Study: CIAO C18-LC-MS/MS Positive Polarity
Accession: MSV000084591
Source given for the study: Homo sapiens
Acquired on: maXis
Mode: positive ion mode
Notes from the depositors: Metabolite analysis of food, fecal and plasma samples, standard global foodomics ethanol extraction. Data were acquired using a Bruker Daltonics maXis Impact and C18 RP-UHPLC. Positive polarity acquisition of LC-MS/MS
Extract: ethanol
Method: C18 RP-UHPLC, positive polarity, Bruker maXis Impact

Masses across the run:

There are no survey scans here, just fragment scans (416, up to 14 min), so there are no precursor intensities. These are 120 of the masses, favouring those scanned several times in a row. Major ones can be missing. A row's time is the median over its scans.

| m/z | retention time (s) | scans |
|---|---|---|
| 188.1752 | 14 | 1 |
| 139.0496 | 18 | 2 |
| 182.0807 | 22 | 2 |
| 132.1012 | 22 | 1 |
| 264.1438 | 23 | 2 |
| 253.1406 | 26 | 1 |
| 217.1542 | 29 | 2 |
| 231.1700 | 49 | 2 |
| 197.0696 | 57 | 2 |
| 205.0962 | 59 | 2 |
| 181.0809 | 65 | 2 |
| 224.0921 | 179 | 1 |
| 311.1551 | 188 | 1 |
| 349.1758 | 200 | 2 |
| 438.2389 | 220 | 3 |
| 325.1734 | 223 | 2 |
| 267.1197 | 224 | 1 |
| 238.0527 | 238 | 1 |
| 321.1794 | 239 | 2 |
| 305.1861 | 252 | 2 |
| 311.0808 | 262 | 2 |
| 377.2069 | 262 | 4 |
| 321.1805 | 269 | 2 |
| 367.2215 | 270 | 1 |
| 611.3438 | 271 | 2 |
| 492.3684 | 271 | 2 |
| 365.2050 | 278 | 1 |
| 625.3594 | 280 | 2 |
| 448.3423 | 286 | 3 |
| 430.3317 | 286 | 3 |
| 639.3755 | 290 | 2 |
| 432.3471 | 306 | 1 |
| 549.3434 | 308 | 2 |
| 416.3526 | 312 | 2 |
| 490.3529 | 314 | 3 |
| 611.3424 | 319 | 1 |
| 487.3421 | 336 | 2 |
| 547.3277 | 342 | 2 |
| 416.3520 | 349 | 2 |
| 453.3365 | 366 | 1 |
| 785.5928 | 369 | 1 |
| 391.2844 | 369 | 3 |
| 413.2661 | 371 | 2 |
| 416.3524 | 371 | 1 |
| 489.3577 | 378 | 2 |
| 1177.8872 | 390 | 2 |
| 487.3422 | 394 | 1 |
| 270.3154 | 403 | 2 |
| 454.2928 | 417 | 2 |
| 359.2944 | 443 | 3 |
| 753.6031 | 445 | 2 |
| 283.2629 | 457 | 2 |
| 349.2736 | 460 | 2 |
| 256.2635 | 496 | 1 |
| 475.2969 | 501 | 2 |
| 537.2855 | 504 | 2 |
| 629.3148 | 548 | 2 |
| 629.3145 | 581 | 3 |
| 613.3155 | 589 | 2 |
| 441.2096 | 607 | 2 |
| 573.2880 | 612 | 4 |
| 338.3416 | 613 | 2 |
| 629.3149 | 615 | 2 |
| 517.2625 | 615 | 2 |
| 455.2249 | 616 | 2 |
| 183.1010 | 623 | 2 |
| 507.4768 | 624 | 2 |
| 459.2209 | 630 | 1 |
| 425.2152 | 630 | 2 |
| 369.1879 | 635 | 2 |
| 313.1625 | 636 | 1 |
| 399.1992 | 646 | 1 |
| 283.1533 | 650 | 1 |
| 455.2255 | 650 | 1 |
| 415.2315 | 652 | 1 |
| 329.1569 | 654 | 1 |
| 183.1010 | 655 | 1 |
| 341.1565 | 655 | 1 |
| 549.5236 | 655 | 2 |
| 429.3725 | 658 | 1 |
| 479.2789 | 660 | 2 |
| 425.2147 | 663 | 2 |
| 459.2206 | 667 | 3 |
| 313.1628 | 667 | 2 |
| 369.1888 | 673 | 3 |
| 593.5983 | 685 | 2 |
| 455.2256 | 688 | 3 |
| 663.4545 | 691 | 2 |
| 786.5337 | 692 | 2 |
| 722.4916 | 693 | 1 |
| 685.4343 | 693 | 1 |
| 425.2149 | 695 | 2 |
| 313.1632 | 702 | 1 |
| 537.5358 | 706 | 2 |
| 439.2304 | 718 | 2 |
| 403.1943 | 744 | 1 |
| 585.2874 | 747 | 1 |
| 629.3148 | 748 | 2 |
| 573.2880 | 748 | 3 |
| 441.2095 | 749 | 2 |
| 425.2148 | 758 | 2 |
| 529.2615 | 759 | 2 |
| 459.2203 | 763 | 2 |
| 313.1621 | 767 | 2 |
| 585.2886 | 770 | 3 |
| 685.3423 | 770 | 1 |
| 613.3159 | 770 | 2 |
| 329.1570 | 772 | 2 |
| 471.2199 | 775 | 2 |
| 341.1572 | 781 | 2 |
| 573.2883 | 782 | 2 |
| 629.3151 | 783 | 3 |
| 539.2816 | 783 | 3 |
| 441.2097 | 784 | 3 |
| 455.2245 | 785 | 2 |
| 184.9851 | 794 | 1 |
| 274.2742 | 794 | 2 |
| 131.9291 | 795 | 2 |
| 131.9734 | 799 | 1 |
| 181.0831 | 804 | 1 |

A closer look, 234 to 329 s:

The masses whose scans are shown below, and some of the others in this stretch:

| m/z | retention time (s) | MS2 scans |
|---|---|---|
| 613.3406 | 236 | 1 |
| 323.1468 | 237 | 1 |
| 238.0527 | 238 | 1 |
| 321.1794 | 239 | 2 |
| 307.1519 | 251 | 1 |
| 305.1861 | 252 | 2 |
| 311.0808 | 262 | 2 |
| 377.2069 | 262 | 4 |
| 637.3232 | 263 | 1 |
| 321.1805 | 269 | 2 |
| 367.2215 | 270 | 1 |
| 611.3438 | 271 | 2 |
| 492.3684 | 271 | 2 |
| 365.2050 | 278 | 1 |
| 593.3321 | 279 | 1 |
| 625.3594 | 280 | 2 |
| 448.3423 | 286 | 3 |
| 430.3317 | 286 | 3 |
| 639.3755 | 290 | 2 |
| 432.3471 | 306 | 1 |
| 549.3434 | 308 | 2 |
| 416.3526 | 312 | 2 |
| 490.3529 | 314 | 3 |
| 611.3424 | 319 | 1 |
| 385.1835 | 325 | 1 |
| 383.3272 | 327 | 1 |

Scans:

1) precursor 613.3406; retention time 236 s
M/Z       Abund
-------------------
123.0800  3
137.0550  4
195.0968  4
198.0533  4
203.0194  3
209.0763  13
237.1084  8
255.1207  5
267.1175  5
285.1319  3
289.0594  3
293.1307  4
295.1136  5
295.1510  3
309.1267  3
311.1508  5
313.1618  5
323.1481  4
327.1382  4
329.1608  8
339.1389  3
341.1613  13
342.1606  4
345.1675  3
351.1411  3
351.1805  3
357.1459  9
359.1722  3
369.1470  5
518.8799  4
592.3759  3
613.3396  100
Ion formula C26H54NaO14+; adduct and structure open. This ion alone may not settle the call.

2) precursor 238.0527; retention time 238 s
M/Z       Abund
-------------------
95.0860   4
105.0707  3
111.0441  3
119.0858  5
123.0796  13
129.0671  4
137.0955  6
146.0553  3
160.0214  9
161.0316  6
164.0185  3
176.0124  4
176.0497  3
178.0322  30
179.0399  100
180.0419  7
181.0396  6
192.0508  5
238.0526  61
Candidate ion formulas, none certain: C11H12NO3S+ 0.72. Top candidate: [M+H]+ of C11H11NO3S. Under C11H12NO3S+: fragments: 178.0322 C9H8NOS+, 160.0214 C9H6NS+, 119.0858 C9H11+. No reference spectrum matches.

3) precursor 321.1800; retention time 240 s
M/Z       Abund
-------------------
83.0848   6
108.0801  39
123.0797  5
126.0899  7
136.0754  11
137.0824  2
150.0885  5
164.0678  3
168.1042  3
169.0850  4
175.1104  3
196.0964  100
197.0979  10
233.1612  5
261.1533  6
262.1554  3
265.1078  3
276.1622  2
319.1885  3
Best ion formula, uncertain: C17H25N2O4+. (p = 0.81).
Peak assignments:
  m/z 83.0848 C6H11+
  m/z 108.0801 C7H10N+
  m/z 126.0899 C7H12NO+
  m/z 136.0754 C8H10NO+
  m/z 169.0850 C9H13O3+
  m/z 196.0964 C10H14NO3+

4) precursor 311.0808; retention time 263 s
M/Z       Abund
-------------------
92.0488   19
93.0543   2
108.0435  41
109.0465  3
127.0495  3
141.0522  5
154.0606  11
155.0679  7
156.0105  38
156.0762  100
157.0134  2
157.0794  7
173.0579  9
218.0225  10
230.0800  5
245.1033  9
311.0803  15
[M+H]+ of C12H14N4O4S, probably Sulfadimethoxine, COc1cc(NS(=O)(=O)c2ccc(N)cc2)nc(OC)n1. (p = 0.79).
Ranked candidates for C12H14N4O4S [M+H]+:
  Sulfadimethoxine, COc1cc(NS(=O)(=O)c2ccc(N)cc2)nc(OC)n1 (79%)
  sulphamoprine, COc1cc(OC)nc(NS(=O)(=O)c2ccc(N)cc2)n1 (9%)
  Sulfadoxine, COc1ncnc(NS(=O)(=O)c2ccc(N)cc2)c1OC (5%)
  something else (7%)
Peak assignments:
  m/z 92.0488 C6H6N+
  m/z 108.0435 C6H6NO+
  m/z 154.0606 C6H8N3O2+
  m/z 156.0105 C6H6NO2S+
  m/z 156.0762 C6H10N3O2+
  m/z 218.0225 C6H8N3O4S+
  m/z 245.1033 C12H13N4O2+
  m/z 311.0803 C12H15N4O4S+ (precursor)

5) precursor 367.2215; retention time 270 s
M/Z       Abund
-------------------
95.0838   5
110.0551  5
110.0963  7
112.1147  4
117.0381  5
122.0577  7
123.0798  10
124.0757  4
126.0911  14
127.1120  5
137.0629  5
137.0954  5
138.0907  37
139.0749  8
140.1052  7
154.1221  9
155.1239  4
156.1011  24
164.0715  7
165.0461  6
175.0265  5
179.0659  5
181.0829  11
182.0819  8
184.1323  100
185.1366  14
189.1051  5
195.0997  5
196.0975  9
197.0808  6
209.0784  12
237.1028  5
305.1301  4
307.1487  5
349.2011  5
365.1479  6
C19H31N2O5+; most likely C19H30N2O5 as [M+H]+. No structure assigned. A better scan would help confirm this. (p = 0.83).
Peak assignments:
  m/z 110.0963 C7H12N+
  m/z 124.0757 C7H10NO+
  m/z 126.0911 C7H12NO+
  m/z 127.1120 C8H15O+
  m/z 137.0954 C9H13O+
  m/z 138.0907 C8H12NO+
  m/z 139.0749 C8H11O2+
  m/z 154.1221 C9H16NO+
  m/z 156.1011 C8H14NO2+
  m/z 179.0659 C5H11N2O5+
  m/z 184.1323 C10H18NO2+

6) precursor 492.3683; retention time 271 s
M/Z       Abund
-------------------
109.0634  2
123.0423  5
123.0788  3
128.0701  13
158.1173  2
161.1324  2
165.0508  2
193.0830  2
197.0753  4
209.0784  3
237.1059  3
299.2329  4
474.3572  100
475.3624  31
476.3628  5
C29H50NO5+; most likely C29H49NO5 as [M+H]+. No structure assigned. (p = 0.88). Class: Steroids and steroid derivatives.
Peak assignments:
  m/z 128.0701 C6H10NO2+
  m/z 474.3572 C29H48NO4+

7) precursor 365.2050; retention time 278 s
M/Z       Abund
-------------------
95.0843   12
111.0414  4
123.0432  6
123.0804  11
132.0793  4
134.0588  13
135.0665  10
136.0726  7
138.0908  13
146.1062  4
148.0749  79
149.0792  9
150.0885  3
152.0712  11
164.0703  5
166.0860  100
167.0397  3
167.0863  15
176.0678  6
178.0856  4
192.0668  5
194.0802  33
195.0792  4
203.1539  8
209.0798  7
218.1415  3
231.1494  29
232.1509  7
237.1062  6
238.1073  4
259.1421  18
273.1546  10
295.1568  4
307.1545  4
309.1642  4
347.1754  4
Best ion formula, uncertain: C19H29N2O5+. (p = 0.75).
Peak assignments:
  m/z 95.0843 C7H11+
  m/z 132.0793 C9H10N+
  m/z 134.0588 C8H8NO+
  m/z 138.0908 C8H12NO+
  m/z 148.0749 C9H10NO+
  m/z 164.0703 C9H10NO2+
  m/z 166.0860 C9H12NO2+
  m/z 178.0856 C10H12NO2+
  m/z 194.0802 C10H12NO3+
  m/z 195.0792 C14H11O+
  m/z 203.1539 C13H19N2+
  m/z 231.1494 C14H19N2O+
  m/z 259.1421 C15H19N2O2+

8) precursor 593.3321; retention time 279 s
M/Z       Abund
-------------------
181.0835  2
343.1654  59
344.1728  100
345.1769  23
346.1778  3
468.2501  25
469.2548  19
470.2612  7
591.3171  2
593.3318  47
C33H45N4O6+; most likely C33H44N4O6 as [M+H]+. No structure assigned. (p = 0.87). Class: Tetrapyrroles and derivatives.
Ranked candidates for C33H44N4O6 [M+H]+:
  CCC1=C(C)C(=O)NC1CC1=NC(=Cc2[nH]c(CC3NC(=O)C(CC)C3C)c(C)c2CCC(=O)O)C(CCC(=O)O)=C1C (in silico) (12%)
  CCC=C(C)C(Cc1[nH]c(C=C2N=C(CC3NC(=O)C(C)=C3CC)C(C)=C2CCC(=O)O)c(CCC(=O)O)c1C)NC=O (4%)
  something else (84%)
Peak assignments:
  m/z 343.1654 C19H23N2O4+
  m/z 344.1728 C22H22N3O+
  m/z 468.2501 C31H34NO3+
  m/z 470.2612 C26H36N3O5+
  m/z 593.3318 C33H45N4O6+ (precursor)

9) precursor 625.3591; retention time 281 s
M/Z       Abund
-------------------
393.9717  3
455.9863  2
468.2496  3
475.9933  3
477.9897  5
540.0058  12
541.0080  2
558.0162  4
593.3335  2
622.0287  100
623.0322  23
Ion formula C34H49N4O7+; adduct and structure open. A better scan would help confirm this. Much of the strong signal is not assigned to this ion.

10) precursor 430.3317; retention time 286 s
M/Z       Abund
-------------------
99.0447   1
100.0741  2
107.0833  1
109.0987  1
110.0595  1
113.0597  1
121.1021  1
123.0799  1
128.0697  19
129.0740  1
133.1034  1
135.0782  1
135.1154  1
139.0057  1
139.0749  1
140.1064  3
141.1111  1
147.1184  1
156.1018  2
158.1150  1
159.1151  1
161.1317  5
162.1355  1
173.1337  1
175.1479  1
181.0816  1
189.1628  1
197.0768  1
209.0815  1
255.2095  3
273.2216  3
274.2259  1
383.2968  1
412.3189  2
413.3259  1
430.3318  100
C27H44NO3+; most likely C27H43NO3 as [M+H]+. No structure assigned. (p = 0.85). Class: Steroids and steroid derivatives.
Peak assignments:
  m/z 110.0595 C6H8NO+
  m/z 128.0697 C6H10NO2+
  m/z 135.1154 C10H15+
  m/z 139.0749 C8H11O2+
  m/z 140.1064 C8H14NO+
  m/z 156.1018 C8H14NO2+
  m/z 161.1317 C12H17+
  m/z 189.1628 C14H21+
  m/z 255.2095 C19H27+
  m/z 412.3189 C27H42NO2+
  m/z 430.3318 C27H44NO3+ (precursor)

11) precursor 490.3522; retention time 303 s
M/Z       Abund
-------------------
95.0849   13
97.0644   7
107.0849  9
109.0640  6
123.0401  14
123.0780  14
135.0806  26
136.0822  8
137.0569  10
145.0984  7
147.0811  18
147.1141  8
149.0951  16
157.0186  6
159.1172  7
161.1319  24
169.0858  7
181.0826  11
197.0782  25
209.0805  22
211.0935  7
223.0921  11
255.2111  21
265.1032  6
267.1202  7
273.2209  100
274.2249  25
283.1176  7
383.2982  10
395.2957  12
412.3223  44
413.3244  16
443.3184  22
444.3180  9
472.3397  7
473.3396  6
Ion formula C29H48NO5+; adduct and structure open. A better scan would help confirm this.

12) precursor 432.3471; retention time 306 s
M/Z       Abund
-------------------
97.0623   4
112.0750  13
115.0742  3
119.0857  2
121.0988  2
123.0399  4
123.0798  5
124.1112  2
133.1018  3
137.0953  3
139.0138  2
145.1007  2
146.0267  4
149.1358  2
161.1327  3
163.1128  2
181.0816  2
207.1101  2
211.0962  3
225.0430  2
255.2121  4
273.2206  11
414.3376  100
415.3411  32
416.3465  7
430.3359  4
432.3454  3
Ion formula C27H46NO3+; adduct and structure open. A better scan would help confirm this.

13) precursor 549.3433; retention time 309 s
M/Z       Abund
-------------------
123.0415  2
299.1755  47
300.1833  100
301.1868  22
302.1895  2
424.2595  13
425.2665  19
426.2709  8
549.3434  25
C32H45N4O4+; most likely C32H44N4O4 as [M+H]+. No structure assigned. A better scan would help confirm this. (p = 0.89).
Peak assignments:
  m/z 299.1755 C18H23N2O2+
  m/z 300.1833 C18H24N2O2+•
  m/z 425.2665 C27H37O4+
  m/z 549.3434 C32H45N4O4+ (precursor)

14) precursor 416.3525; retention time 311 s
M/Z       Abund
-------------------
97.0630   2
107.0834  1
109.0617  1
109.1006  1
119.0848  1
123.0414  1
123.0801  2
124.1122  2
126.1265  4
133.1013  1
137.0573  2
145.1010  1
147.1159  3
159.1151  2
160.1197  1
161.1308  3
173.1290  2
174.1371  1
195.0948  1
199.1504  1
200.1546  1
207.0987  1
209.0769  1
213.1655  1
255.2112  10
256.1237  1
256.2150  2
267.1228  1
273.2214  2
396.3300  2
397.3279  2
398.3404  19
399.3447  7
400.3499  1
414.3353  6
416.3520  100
Tentatively Tomatidine, CC1CCC2(NC1)OC1CC3C4CCC5CC(O)CCC5(C)C4CCC3(C)C1C2C (C27H45NO2, [M+H]+). (p = 0.54). Class: Steroids and steroid derivatives. A better scan would help confirm this.
Ranked candidates for C27H45NO2 [M+H]+:
  Tomatidine, CC1CCC2(NC1)OC1CC3C4CCC5CC(O)CCC5(C)C4CCC3(C)C1C2C (54%)
  Teinemine, CC1CCC(C(C)C2C(O)CC3C4CC=C5CC(O)CCC5(C)C4CCC32C)NC1 (7%)
  something else (39%)
Peak assignments:
  m/z 109.1006 C8H13+
  m/z 119.0848 C9H11+
  m/z 124.1122 C8H14N+
  m/z 126.1265 C8H16N+
  m/z 145.1010 C11H13+
  m/z 147.1159 C11H15+
  m/z 161.1308 C12H17+
  m/z 273.2214 C19H29O+
  m/z 398.3404 C27H44NO+
  m/z 416.3520 C27H46NO2+ (precursor)

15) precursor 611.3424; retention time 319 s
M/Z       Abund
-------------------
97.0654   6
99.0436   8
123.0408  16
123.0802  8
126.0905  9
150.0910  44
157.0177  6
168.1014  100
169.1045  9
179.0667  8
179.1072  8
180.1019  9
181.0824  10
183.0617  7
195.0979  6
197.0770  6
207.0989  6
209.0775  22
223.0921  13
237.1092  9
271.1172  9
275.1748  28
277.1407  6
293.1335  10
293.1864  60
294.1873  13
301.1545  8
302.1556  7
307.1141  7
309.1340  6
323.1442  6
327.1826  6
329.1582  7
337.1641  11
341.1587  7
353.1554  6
C33H47N4O7+; most likely C33H46N4O7 as [M+H]+. No structure assigned. A better scan would help confirm this. (p = 0.73).
Peak assignments:
  m/z 99.0436 C5H7O2+
  m/z 126.0905 C7H12NO+
  m/z 150.0910 C9H12NO+
  m/z 168.1014 C9H14NO2+
  m/z 180.1019 C10H14NO2+
  m/z 223.0921 C7H15N2O6+
  m/z 275.1748 C16H23N2O2+
  m/z 293.1335 C11H21N2O7+
  m/z 293.1864 C19H23N3+•
  m/z 301.1545 C17H21N2O3+
  m/z 309.1340 C17H17N4O2+
  m/z 327.1826 C23H23N2+

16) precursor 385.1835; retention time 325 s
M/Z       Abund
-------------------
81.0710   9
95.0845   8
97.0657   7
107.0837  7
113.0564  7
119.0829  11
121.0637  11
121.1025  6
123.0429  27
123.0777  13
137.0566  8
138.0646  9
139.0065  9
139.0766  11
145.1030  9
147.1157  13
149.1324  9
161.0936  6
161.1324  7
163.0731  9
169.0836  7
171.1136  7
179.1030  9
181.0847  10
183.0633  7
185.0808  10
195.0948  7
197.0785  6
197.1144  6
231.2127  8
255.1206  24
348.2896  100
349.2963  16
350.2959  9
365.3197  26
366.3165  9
Low-mass fragments fit 161.1324 C12H17+, 149.1324 C11H17+, 147.1157 C11H15+, 95.0845 C7H11+. No confident formula. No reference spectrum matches.

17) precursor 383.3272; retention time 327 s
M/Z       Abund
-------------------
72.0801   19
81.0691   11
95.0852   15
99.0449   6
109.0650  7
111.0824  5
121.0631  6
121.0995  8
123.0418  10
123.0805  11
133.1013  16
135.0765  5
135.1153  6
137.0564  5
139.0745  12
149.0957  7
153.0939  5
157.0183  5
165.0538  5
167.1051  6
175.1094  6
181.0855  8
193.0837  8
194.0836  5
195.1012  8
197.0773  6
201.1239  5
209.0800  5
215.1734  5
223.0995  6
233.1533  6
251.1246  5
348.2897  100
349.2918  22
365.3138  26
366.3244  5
Best ion formula, uncertain: C22H43N2O3+. (p = 0.67).
Peak assignments:
  m/z 72.0801 C4H10N+
  m/z 81.0691 C6H9+
  m/z 95.0852 C7H11+
  m/z 109.0650 C7H9O+
  m/z 133.1013 C10H13+
  m/z 135.0765 C4H11N2O3+
  m/z 135.1153 C10H15+
  m/z 139.0745 C8H11O2+
  m/z 149.0957 C10H13O+
  m/z 165.0538 C9H9O3+
  m/z 167.1051 C10H15O2+
  m/z 348.2897 C22H38NO2+
  m/z 365.3138 C22H41N2O2+

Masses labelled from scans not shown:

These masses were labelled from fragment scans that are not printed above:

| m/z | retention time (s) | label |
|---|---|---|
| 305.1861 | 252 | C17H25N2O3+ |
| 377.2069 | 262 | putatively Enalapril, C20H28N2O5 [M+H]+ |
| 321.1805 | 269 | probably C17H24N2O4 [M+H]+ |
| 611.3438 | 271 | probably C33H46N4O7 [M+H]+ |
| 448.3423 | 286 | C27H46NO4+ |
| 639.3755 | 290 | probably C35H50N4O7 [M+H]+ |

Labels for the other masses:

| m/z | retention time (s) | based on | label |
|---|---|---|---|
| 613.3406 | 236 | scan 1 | probably C26H54NaO14+ |
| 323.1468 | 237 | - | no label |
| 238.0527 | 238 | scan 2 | no label |
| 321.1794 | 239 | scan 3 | tentatively C17H25N2O4+ |
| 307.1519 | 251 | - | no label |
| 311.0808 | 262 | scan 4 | likely Sulfadimethoxine, C12H14N4O4S [M+H]+, often an added standard |
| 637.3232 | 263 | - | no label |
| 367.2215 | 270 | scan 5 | probably C19H30N2O5 [M+H]+ |
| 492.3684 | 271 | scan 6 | probably C29H49NO5 [M+H]+ |
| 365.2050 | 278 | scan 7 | tentatively C19H29N2O5+ |
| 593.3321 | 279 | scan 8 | probably C33H44N4O6 [M+H]+ |
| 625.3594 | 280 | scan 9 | probably C34H49N4O7+ (the spectrum may be mixed) |
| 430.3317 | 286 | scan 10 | probably C27H43NO3 [M+H]+ |
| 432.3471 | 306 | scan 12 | probably C27H46NO3+ |
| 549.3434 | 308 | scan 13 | probably C32H44N4O4 [M+H]+ |
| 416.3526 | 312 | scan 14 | tentatively Tomatidine, C27H45NO2 [M+H]+ |
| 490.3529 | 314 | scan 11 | probably C29H48NO5+ |
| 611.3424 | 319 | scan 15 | probably C33H46N4O7 [M+H]+ |
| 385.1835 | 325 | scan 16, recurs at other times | no label (perhaps background, or a peak's tail) |
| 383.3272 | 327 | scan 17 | tentatively C22H43N2O3+ |